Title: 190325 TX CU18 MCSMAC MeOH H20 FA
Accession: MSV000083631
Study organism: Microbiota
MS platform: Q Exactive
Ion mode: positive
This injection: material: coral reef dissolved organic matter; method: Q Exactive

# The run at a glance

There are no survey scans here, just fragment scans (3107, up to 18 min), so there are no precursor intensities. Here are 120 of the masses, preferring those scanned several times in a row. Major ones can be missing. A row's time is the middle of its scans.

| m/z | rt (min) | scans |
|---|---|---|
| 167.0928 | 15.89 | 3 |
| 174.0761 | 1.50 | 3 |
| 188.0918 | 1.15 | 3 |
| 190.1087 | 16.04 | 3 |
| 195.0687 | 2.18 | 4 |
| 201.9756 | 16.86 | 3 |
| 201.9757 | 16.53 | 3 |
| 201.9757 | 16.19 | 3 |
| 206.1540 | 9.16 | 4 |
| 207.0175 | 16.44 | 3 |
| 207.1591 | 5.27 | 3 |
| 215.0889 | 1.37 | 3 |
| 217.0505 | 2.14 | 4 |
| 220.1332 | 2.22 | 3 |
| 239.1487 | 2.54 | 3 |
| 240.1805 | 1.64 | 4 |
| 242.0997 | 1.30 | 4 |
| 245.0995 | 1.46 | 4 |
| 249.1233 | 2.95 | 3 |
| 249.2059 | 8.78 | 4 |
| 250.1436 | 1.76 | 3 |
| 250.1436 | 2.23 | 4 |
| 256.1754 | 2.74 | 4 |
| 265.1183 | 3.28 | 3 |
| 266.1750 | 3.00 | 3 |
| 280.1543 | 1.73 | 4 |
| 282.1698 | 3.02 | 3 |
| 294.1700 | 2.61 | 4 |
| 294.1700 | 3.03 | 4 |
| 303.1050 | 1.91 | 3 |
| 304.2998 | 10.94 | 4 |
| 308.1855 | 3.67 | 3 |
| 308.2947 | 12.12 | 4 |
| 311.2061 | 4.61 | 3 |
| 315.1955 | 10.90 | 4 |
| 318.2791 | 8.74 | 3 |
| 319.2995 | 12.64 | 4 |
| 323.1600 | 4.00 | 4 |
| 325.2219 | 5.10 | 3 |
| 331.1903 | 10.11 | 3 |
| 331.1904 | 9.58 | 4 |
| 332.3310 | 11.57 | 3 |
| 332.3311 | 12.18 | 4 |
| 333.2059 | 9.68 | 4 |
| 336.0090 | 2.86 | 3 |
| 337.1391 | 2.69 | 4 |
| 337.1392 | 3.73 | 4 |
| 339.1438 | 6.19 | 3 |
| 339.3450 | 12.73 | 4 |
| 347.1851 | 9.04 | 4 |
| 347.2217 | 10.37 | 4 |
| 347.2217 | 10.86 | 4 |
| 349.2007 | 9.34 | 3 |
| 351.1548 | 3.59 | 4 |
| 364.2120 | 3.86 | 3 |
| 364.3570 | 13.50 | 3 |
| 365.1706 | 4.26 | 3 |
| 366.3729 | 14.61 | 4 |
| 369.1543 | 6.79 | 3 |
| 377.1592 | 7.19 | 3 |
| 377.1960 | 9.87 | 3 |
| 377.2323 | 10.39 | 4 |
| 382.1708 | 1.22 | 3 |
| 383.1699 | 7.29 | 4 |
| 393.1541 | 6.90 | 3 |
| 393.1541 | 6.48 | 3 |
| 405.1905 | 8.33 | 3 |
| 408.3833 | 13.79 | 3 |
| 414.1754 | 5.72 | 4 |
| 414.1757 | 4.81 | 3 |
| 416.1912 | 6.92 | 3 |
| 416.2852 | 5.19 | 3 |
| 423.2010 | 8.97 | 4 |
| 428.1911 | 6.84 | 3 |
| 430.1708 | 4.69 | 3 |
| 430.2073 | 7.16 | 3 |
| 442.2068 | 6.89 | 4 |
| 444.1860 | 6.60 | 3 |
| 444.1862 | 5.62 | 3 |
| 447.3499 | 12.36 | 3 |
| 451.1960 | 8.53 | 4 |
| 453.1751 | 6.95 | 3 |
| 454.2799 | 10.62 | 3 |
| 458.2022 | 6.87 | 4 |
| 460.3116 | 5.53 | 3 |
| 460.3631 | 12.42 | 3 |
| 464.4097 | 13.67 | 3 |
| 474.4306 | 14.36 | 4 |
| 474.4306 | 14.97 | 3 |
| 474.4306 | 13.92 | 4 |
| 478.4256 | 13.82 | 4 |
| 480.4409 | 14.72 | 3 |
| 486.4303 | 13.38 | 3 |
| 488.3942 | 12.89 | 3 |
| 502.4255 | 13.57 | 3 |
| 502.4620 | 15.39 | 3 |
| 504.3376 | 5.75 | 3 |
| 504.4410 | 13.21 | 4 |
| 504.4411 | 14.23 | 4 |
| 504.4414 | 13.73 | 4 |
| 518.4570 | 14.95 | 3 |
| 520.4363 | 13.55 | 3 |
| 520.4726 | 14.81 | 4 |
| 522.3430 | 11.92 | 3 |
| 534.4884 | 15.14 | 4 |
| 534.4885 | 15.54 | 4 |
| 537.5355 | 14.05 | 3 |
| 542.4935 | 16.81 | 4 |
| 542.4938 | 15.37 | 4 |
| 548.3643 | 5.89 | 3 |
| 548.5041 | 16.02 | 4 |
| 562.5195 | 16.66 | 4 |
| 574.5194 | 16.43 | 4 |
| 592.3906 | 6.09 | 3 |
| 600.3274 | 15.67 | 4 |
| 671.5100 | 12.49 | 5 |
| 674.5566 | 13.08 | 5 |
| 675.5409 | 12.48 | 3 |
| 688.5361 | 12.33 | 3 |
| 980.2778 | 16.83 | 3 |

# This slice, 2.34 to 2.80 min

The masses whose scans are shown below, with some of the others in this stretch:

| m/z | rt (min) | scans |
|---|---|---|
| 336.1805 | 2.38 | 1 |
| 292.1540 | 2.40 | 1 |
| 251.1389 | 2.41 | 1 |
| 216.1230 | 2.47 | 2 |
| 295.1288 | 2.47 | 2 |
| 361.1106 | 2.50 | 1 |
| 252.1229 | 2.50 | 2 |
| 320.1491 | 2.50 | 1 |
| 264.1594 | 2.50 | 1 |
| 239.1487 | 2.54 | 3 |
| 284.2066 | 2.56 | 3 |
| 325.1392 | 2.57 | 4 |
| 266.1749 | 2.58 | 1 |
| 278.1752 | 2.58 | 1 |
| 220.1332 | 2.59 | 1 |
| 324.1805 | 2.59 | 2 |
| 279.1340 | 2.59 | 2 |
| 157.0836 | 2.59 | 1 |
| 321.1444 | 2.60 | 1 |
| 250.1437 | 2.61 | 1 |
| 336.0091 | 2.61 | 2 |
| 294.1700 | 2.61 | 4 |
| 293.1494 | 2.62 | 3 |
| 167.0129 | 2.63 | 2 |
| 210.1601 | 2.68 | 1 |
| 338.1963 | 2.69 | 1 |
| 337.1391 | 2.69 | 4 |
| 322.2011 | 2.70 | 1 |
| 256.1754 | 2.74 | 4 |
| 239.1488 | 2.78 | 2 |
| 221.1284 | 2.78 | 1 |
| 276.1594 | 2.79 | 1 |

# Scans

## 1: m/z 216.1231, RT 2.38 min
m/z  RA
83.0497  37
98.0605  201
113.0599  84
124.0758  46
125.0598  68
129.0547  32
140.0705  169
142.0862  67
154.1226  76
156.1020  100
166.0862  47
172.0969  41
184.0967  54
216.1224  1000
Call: The ion is C10H18NO4+. Confidence 1.00.
Annotated peaks:
216.1224 C10H18NO4+ (precursor)
184.0967 C9H14NO3+ (CH4O lost)
172.0969 C8H14NO3+ (C2H4O lost)
166.0862 C9H12NO2+
156.1020 C8H14NO2+ (C2H4O2 lost)
154.1226 C9H16NO+ (CH2O3 lost)
142.0862 C7H12NO2+ (C3H6O2 lost)
140.0705 C7H10NO2+ (C3H8O2 lost)
129.0547 C6H9O3+ (C4H9NO lost)
125.0598 C7H9O2+ (C3H9NO2 lost)
124.0758 C7H10NO+ (C3H8O3 lost)
113.0599 C6H9O2+
98.0605 C5H8NO+
83.0497 C5H7O+

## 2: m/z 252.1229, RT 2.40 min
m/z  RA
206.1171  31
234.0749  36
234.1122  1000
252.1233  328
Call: C13H18NO4+; most likely C13H17NO4 as [M+H]+. No structure assigned. Confidence 0.96.
Annotated peaks:
252.1233 C13H18NO4+ (precursor)
234.1122 C13H16NO3+ (H2O lost)

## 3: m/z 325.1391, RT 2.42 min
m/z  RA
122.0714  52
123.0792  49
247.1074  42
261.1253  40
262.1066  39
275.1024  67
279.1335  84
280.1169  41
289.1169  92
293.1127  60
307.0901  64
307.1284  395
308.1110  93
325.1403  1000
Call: The ion is C15H21N2O6+.

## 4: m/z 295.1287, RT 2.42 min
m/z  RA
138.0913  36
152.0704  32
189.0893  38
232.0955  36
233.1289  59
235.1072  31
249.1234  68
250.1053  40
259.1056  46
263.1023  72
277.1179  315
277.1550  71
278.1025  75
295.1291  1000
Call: The ion is C14H19N2O5+.

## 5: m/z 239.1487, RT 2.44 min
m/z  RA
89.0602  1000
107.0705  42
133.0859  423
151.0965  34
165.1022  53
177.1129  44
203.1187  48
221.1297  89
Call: Likely pentaethylene glycol, OCCOCCOCCOCCOCCO (C10H22O6, [M+H]+). Confidence 0.81. Class: Organooxygen compounds.
Possible structures for C10H22O6 [M+H]+ (probability):
pentaethylene glycol, OCCOCCOCCOCCOCCO 81%
other 19%
Annotated peaks:
177.1129 C8H17O4+ (piece *CCOCCOCCOCCO)
133.0859 C6H13O3+ (piece *CCOCCOCCO)
107.0705 C4H11O3+ (piece *OCCOCCO)
89.0602 C4H9O2+ (piece *CCOCCO)

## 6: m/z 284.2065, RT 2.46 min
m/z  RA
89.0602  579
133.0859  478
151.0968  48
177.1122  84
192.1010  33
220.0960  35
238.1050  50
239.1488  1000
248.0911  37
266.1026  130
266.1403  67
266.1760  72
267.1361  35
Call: C12H30NO6+; most likely C12H26O6 as [M+NH4]+. No structure assigned. Confidence 0.91. Class: Organooxygen compounds.
Possible structures for C12H26O6 [M+NH4]+ (probability):
3,6,9,12,15-Pentaoxaheptadecan-1-ol, CCOCCOCCOCCOCCOCCO 41%
other 59%
Annotated peaks:
239.1488 C10H23O6+ (C2H7N lost)
151.0968 C6H15O4+
133.0859 C6H13O3+
89.0602 C4H9O2+

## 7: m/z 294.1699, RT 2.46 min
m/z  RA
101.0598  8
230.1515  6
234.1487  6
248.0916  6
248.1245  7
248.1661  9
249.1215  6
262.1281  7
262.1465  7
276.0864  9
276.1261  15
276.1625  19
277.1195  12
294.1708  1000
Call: The ion is C16H24NO4+. A better scan would help confirm this.

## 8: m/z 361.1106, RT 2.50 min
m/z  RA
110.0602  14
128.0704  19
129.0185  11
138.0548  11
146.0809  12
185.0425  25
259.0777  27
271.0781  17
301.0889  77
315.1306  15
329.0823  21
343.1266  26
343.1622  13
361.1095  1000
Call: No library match. Formula: undetermined. Low-mass fragments fit 138.0548 C7H8NO2+, 129.0185 C5H5O4+, 128.0704 C6H10NO2+, 110.0602 C6H8NO+.

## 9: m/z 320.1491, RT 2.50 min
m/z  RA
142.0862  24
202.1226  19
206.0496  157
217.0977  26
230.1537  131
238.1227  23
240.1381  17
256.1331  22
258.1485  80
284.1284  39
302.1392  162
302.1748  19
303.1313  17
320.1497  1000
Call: Best ion formula, uncertain: C17H22NO5+. Confidence 0.80.
Annotated peaks:
320.1497 C17H22NO5+ (precursor)
302.1392 C17H20NO4+ (H2O lost)
284.1284 C17H18NO3+ (2 H2O lost)
258.1485 C16H20NO2+ (CH2O3 lost)
256.1331 C16H18NO2+ (CH2O2 + H2O lost)
240.1381 C16H18NO+ (CH4O4 lost)
238.1227 C16H16NO+
230.1537 C15H20NO+ (C2H2O4 lost)
202.1226 C13H16NO+
142.0862 C7H12NO2+

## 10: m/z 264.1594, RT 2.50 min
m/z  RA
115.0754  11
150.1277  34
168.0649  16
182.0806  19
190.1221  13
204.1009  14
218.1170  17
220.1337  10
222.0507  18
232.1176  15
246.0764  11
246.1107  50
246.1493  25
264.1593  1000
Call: Best ion formula, uncertain: C15H22NO3+. A better scan would help confirm this.

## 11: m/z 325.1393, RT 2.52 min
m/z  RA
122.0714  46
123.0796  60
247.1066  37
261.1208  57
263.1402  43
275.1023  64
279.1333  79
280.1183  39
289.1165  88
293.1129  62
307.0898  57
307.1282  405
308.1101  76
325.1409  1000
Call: The ion is C15H21N2O6+.

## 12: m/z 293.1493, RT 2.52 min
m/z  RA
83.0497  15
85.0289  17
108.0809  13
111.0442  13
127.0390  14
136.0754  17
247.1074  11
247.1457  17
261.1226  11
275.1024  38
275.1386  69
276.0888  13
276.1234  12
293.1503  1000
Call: The ion is C15H21N2O4+. Confidence 0.91.
Annotated peaks:
293.1503 C15H21N2O4+ (precursor)
276.1234 C15H18NO4+ (NH3 lost)
247.1074 C13H15N2O3+ (C2H6O lost)
136.0754 C8H10NO+
127.0390 C6H7O3+
111.0442 C6H7O2+
108.0809 C7H10N+
85.0289 C4H5O2+
83.0497 C5H7O+

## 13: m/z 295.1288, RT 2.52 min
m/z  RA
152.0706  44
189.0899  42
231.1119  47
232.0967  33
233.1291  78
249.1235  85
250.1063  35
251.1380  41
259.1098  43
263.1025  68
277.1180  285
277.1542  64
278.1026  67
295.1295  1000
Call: The ion is C14H19N2O5+. Confidence 1.00.
Annotated peaks:
295.1295 C14H19N2O5+ (precursor)
278.1026 C14H16NO5+ (NH3 lost)
277.1180 C14H17N2O4+ (H2O lost)
263.1025 C13H15N2O4+ (CH4O lost)
249.1235 C13H17N2O3+ (CH2O2 lost)
233.1291 C13H17N2O2+ (CH2O3 lost)
232.0967 C13H14NO3+ (CH5NO2 lost)
152.0706 C8H10NO2+

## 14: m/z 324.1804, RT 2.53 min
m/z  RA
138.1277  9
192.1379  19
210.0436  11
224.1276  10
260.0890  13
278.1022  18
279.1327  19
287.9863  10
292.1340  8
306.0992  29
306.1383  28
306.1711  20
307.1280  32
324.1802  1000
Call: C17H26NO5+; most likely C17H25NO5 as [M+H]+. No structure assigned.

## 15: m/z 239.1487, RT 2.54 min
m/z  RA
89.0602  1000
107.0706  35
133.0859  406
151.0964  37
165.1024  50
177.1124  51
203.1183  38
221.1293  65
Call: The ion is C10H23O6+. Confidence 1.00. Class: Organooxygen compounds. Possibly formed in the source.
Annotated peaks:
177.1124 C8H17O4+ (C2H6O2 lost)
133.0859 C6H13O3+
89.0602 C4H9O2+

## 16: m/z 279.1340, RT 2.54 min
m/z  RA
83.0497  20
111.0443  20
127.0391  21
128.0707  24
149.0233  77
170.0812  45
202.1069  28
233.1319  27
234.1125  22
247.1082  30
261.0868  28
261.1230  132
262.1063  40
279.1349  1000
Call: The ion is C14H19N2O4+. Confidence 0.91.
Annotated peaks:
279.1349 C14H19N2O4+ (precursor)
261.1230 C14H17N2O3+ (H2O lost)
247.1082 C13H15N2O3+ (CH4O lost)
234.1125 C13H16NO3+ (CH3NO lost)
202.1069 C9H16NO4+ (C5H3N lost)
170.0812 C8H12NO3+
149.0233 C8H5O3+
128.0707 C6H10NO2+
127.0391 C6H7O3+
111.0443 C6H7O2+
83.0497 C5H7O+

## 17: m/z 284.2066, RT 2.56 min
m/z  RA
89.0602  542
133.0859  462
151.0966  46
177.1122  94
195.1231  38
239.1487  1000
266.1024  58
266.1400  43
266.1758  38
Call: Tentatively 3,6,9,12,15-Pentaoxaheptadecan-1-ol, CCOCCOCCOCCOCCOCCO (C12H26O6, [M+NH4]+). Confidence 0.53. Class: Organooxygen compounds.
Possible structures for C12H26O6 [M+NH4]+ (probability):
3,6,9,12,15-Pentaoxaheptadecan-1-ol, CCOCCOCCOCCOCCOCCO 53%
other 47%
Annotated peaks:
239.1487 C10H23O6+ (C2H7N lost)
151.0966 C6H15O4+
133.0859 C6H13O3+
89.0602 C4H9O2+

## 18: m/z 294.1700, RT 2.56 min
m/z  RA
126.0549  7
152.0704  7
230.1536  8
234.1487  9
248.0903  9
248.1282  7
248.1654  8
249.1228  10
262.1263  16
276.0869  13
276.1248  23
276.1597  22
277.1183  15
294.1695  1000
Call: The ion is C16H24NO4+. Confidence 0.99.
Annotated peaks:
294.1695 C16H24NO4+ (precursor)
276.1597 C16H22NO3+ (H2O lost)
248.1654 C15H22NO2+ (CH2O2 lost)
248.1282 C14H18NO3+ (C2H6O lost)
234.1487 C14H20NO2+ (C2H4O2 lost)
230.1536 C15H20NO+ (CH2O2 + H2O lost)
152.0704 C8H10NO2+
126.0549 C6H8NO2+

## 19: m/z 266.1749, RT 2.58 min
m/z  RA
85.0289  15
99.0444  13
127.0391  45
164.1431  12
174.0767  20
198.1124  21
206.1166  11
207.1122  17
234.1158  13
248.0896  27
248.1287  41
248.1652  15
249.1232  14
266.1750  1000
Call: The ion is C15H24NO3+.

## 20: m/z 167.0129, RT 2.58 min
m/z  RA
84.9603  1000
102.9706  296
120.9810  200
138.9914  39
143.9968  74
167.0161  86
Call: Reads as inorganic or metal-containing ion. Confidence 0.80.

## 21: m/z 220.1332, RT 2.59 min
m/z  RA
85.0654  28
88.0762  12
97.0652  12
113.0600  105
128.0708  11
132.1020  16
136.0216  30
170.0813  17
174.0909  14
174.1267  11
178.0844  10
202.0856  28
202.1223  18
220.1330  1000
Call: C13H18NO2+; most likely C13H17NO2 as [M+H]+. No structure assigned. Confidence 0.73.
Possible structures for C13H17NO2 [M+H]+ (probability):
N-benzyl-5-oxohexanamide, CC(=O)CCCC(=O)NCc1ccccc1 10%
N-(4-methylphenyl)-5-oxohexanamide, CC(=O)CCCC(=O)Nc1ccc(C)cc1 6%
other 84%
Annotated peaks:
220.1330 C13H18NO2+ (precursor)
202.1223 C13H16NO+ (H2O lost)
174.0909 C11H12NO+ (C2H6O lost)
132.1020 C6H14NO2+ (C7H4 lost)
128.0708 C6H10NO2+ (C7H8 lost)
113.0600 C6H9O2+
97.0652 C6H9O+
88.0762 C4H10NO+
85.0654 C5H9O+

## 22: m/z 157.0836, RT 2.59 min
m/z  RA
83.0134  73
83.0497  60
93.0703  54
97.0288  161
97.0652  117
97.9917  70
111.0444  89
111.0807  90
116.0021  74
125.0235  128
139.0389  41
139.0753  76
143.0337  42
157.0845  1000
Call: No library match. Formula: undetermined. Low-mass fragments fit 111.0444 C6H7O2+, 97.0288 C5H5O2+, 83.0497 C5H7O+, 83.0134 C4H3O2+.

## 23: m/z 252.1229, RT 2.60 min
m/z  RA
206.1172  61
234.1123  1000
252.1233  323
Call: C13H18NO4+; most likely C13H17NO4 as [M+H]+. No structure assigned. Confidence 0.96.
Annotated peaks:
252.1233 C13H18NO4+ (precursor)
234.1123 C13H16NO3+ (H2O lost)
206.1172 C12H16NO2+ (CH2O2 lost)

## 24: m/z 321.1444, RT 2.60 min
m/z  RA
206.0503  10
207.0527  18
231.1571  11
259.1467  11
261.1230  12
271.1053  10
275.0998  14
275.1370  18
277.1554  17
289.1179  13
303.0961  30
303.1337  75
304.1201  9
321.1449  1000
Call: C16H21N2O5+; most likely C16H20N2O5 as [M+H]+. No structure assigned.

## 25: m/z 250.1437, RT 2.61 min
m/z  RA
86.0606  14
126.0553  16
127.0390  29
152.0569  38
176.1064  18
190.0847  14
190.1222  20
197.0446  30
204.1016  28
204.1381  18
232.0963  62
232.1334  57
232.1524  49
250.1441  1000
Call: Best ion formula, uncertain: C14H20NO3+. The call may need more than this one scan. Confidence 0.66.
Annotated peaks:
250.1441 C14H20NO3+ (precursor)
232.1334 C14H18NO2+ (H2O lost)
204.1381 C13H18NO+ (CH2O2 lost)
204.1016 C12H14NO2+ (C2H6O lost)
190.1222 C12H16NO+ (C2H4O2 lost)
176.1064 C11H14NO+ (C3H6O2 lost)
127.0390 C6H7O3+
126.0553 C6H8NO2+
86.0606 C4H8NO+

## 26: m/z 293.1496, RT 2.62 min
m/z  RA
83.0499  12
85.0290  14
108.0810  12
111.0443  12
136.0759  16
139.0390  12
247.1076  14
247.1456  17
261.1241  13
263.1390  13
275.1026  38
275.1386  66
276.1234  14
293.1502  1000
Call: Best ion formula, uncertain: C15H21N2O4+. Confidence 0.75.
Annotated peaks:
293.1502 C15H21N2O4+ (precursor)
276.1234 C15H18NO4+ (NH3 lost)
263.1390 C14H19N2O3+ (CH2O lost)
261.1241 C14H17N2O3+ (CH4O lost)
247.1456 C14H19N2O2+ (CH2O2 lost)
247.1076 C13H15N2O3+ (C2H6O lost)
139.0390 C7H7O3+
136.0759 C8H10NO+
111.0443 C6H7O2+
108.0810 C7H10N+
85.0290 C4H5O2+
83.0499 C5H7O+

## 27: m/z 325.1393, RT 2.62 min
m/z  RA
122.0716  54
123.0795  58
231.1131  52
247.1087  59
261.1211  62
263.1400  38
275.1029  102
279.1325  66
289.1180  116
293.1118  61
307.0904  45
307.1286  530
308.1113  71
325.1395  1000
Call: C15H21N2O6+; most likely C15H20N2O6 as [M+H]+. No structure assigned.

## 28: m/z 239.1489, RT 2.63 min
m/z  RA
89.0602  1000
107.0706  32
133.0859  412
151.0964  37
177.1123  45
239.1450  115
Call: The ion is C10H23O6+. Confidence 1.00. Class: Organooxygen compounds. Possibly formed in the source.
Annotated peaks:
177.1123 C8H17O4+ (C2H6O2 lost)
133.0859 C6H13O3+
89.0602 C4H9O2+

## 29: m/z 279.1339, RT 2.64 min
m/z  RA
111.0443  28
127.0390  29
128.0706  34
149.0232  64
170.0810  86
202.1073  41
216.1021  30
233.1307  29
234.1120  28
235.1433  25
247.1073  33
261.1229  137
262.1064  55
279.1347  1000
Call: The ion is C14H19N2O4+. Confidence 0.91.
Annotated peaks:
279.1347 C14H19N2O4+ (precursor)
247.1073 C13H15N2O3+ (CH4O lost)
216.1021 C13H14NO2+ (CH5NO2 lost)
202.1073 C9H16NO4+ (C5H3N lost)
170.0810 C8H12NO3+
149.0232 C8H5O3+
128.0706 C6H10NO2+
127.0390 C6H7O3+
111.0443 C6H7O2+

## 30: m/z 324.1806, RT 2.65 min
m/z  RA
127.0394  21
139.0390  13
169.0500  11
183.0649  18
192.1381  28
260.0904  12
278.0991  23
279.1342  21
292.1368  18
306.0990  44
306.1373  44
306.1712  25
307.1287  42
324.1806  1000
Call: Best ion formula, uncertain: C17H26NO5+. A better scan would help confirm this. Confidence 0.68.
Annotated peaks:
324.1806 C17H26NO5+ (precursor)
306.1712 C17H24NO4+ (H2O lost)
192.1381 C12H18NO+
183.0649 C9H11O4+
169.0500 C8H9O4+
139.0390 C7H7O3+
127.0394 C6H7O3+

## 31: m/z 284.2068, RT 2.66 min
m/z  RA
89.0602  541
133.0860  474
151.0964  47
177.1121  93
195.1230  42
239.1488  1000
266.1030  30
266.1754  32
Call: Tentatively 3,6,9,12,15-Pentaoxaheptadecan-1-ol, CCOCCOCCOCCOCCOCCO (C12H26O6, [M+NH4]+). Confidence 0.54. Class: Organooxygen compounds.
Possible structures for C12H26O6 [M+NH4]+ (probability):
3,6,9,12,15-Pentaoxaheptadecan-1-ol, CCOCCOCCOCCOCCOCCO 54%
other 46%
Annotated peaks:
239.1488 C10H23O6+ (C2H7N lost)
195.1230 C8H19O5+ (C4H11NO lost)
151.0964 C6H15O4+
133.0860 C6H13O3+
89.0602 C4H9O2+

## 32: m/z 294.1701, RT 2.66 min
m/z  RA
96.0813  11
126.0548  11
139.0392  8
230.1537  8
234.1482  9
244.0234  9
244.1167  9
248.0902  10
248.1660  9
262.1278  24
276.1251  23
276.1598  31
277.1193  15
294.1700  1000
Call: The ion is C16H24NO4+. Confidence 0.99.
Annotated peaks:
294.1700 C16H24NO4+ (precursor)
276.1598 C16H22NO3+ (H2O lost)
248.1660 C15H22NO2+ (CH2O2 lost)
230.1537 C15H20NO+ (CH2O2 + H2O lost)
139.0392 C7H7O3+
126.0548 C6H8NO2+
96.0813 C6H10N+

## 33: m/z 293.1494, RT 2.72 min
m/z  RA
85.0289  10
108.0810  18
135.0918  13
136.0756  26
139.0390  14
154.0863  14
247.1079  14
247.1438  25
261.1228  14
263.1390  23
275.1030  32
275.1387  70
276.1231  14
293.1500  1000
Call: The ion is C15H21N2O4+. Confidence 0.94.
Annotated peaks:
293.1500 C15H21N2O4+ (precursor)
276.1231 C15H18NO4+ (NH3 lost)
275.1387 C15H19N2O3+ (H2O lost)
263.1390 C14H19N2O3+ (CH2O lost)
247.1438 C14H19N2O2+ (CH2O2 lost)
247.1079 C13H15N2O3+ (C2H6O lost)
154.0863 C8H12NO2+
139.0390 C7H7O3+
136.0756 C8H10NO+
135.0918 C8H11N2+
108.0810 C7H10N+
85.0289 C4H5O2+

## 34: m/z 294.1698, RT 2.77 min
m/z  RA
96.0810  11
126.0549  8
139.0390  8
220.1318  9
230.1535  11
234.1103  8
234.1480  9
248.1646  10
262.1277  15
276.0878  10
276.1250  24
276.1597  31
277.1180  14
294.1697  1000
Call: The ion is C16H24NO4+. Confidence 0.99.
Annotated peaks:
294.1697 C16H24NO4+ (precursor)
276.1597 C16H22NO3+ (H2O lost)
248.1646 C15H22NO2+ (CH2O2 lost)
230.1535 C15H20NO+ (CH2O2 + H2O lost)
139.0390 C7H7O3+
126.0549 C6H8NO2+
96.0810 C6H10N+

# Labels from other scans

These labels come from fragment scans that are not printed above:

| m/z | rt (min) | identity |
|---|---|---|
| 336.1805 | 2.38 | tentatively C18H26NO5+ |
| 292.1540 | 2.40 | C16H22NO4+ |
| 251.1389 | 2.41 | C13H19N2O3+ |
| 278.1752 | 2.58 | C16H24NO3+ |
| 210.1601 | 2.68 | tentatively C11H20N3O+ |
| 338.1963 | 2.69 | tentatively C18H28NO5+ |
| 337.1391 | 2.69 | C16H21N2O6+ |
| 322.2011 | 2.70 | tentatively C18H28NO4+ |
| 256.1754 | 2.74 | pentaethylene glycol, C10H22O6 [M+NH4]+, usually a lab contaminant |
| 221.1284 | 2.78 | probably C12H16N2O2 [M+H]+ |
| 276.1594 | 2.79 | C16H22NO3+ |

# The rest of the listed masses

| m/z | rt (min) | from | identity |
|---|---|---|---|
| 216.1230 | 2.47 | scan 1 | C10H18NO4+ |
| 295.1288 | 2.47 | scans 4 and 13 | probably C14H19N2O5+ |
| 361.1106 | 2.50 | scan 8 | unknown |
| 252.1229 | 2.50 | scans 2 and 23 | probably C13H17NO4 [M+H]+ |
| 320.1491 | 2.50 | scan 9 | tentatively C17H22NO5+ |
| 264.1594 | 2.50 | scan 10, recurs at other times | tentatively C15H22NO3+ (perhaps background, or a peak's tail) |
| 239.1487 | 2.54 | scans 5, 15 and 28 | likely pentaethylene glycol, C10H22O6 [M+H]+, usually a lab contaminant |
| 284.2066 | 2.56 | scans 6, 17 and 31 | tentatively 3,6,9,12,15-Pentaoxaheptadecan-1-ol, C12H26O6 [M+NH4]+, usually a lab contaminant |
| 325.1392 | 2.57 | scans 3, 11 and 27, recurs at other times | probably C15H20N2O6 [M+H]+ (perhaps background, or a peak's tail) |
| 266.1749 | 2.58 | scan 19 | probably C15H24NO3+ |
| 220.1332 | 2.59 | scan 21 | probably C13H17NO2 [M+H]+ |
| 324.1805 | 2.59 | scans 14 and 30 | probably C17H25NO5 [M+H]+ |
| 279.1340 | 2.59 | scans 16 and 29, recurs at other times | C14H19N2O4+ (perhaps background, or a peak's tail) |
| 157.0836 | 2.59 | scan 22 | unknown |
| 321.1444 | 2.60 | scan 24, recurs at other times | probably C16H20N2O5 [M+H]+ (perhaps background, or a peak's tail) |
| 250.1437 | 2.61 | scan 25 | tentatively C14H20NO3+ |
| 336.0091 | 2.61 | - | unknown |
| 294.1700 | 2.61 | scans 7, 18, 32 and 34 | probably C16H24NO4+ |
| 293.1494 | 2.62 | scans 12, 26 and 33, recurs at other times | C15H21N2O4+ (perhaps background, or a peak's tail) |
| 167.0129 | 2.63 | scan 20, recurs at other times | probably an inorganic or metal-containing ion (perhaps background, or a peak's tail) |
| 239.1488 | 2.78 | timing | probably [M+H]+ of the molecule that gives 256.1754 (pentaethylene glycol), usually a lab contaminant |

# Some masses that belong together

- At 2.74 min, 2 masses probably come from one molecule, pentaethylene glycol (C10H22O6), usually a lab contaminant: 256.1754 [M+NH4]+ and 239.1488 [M+H]+.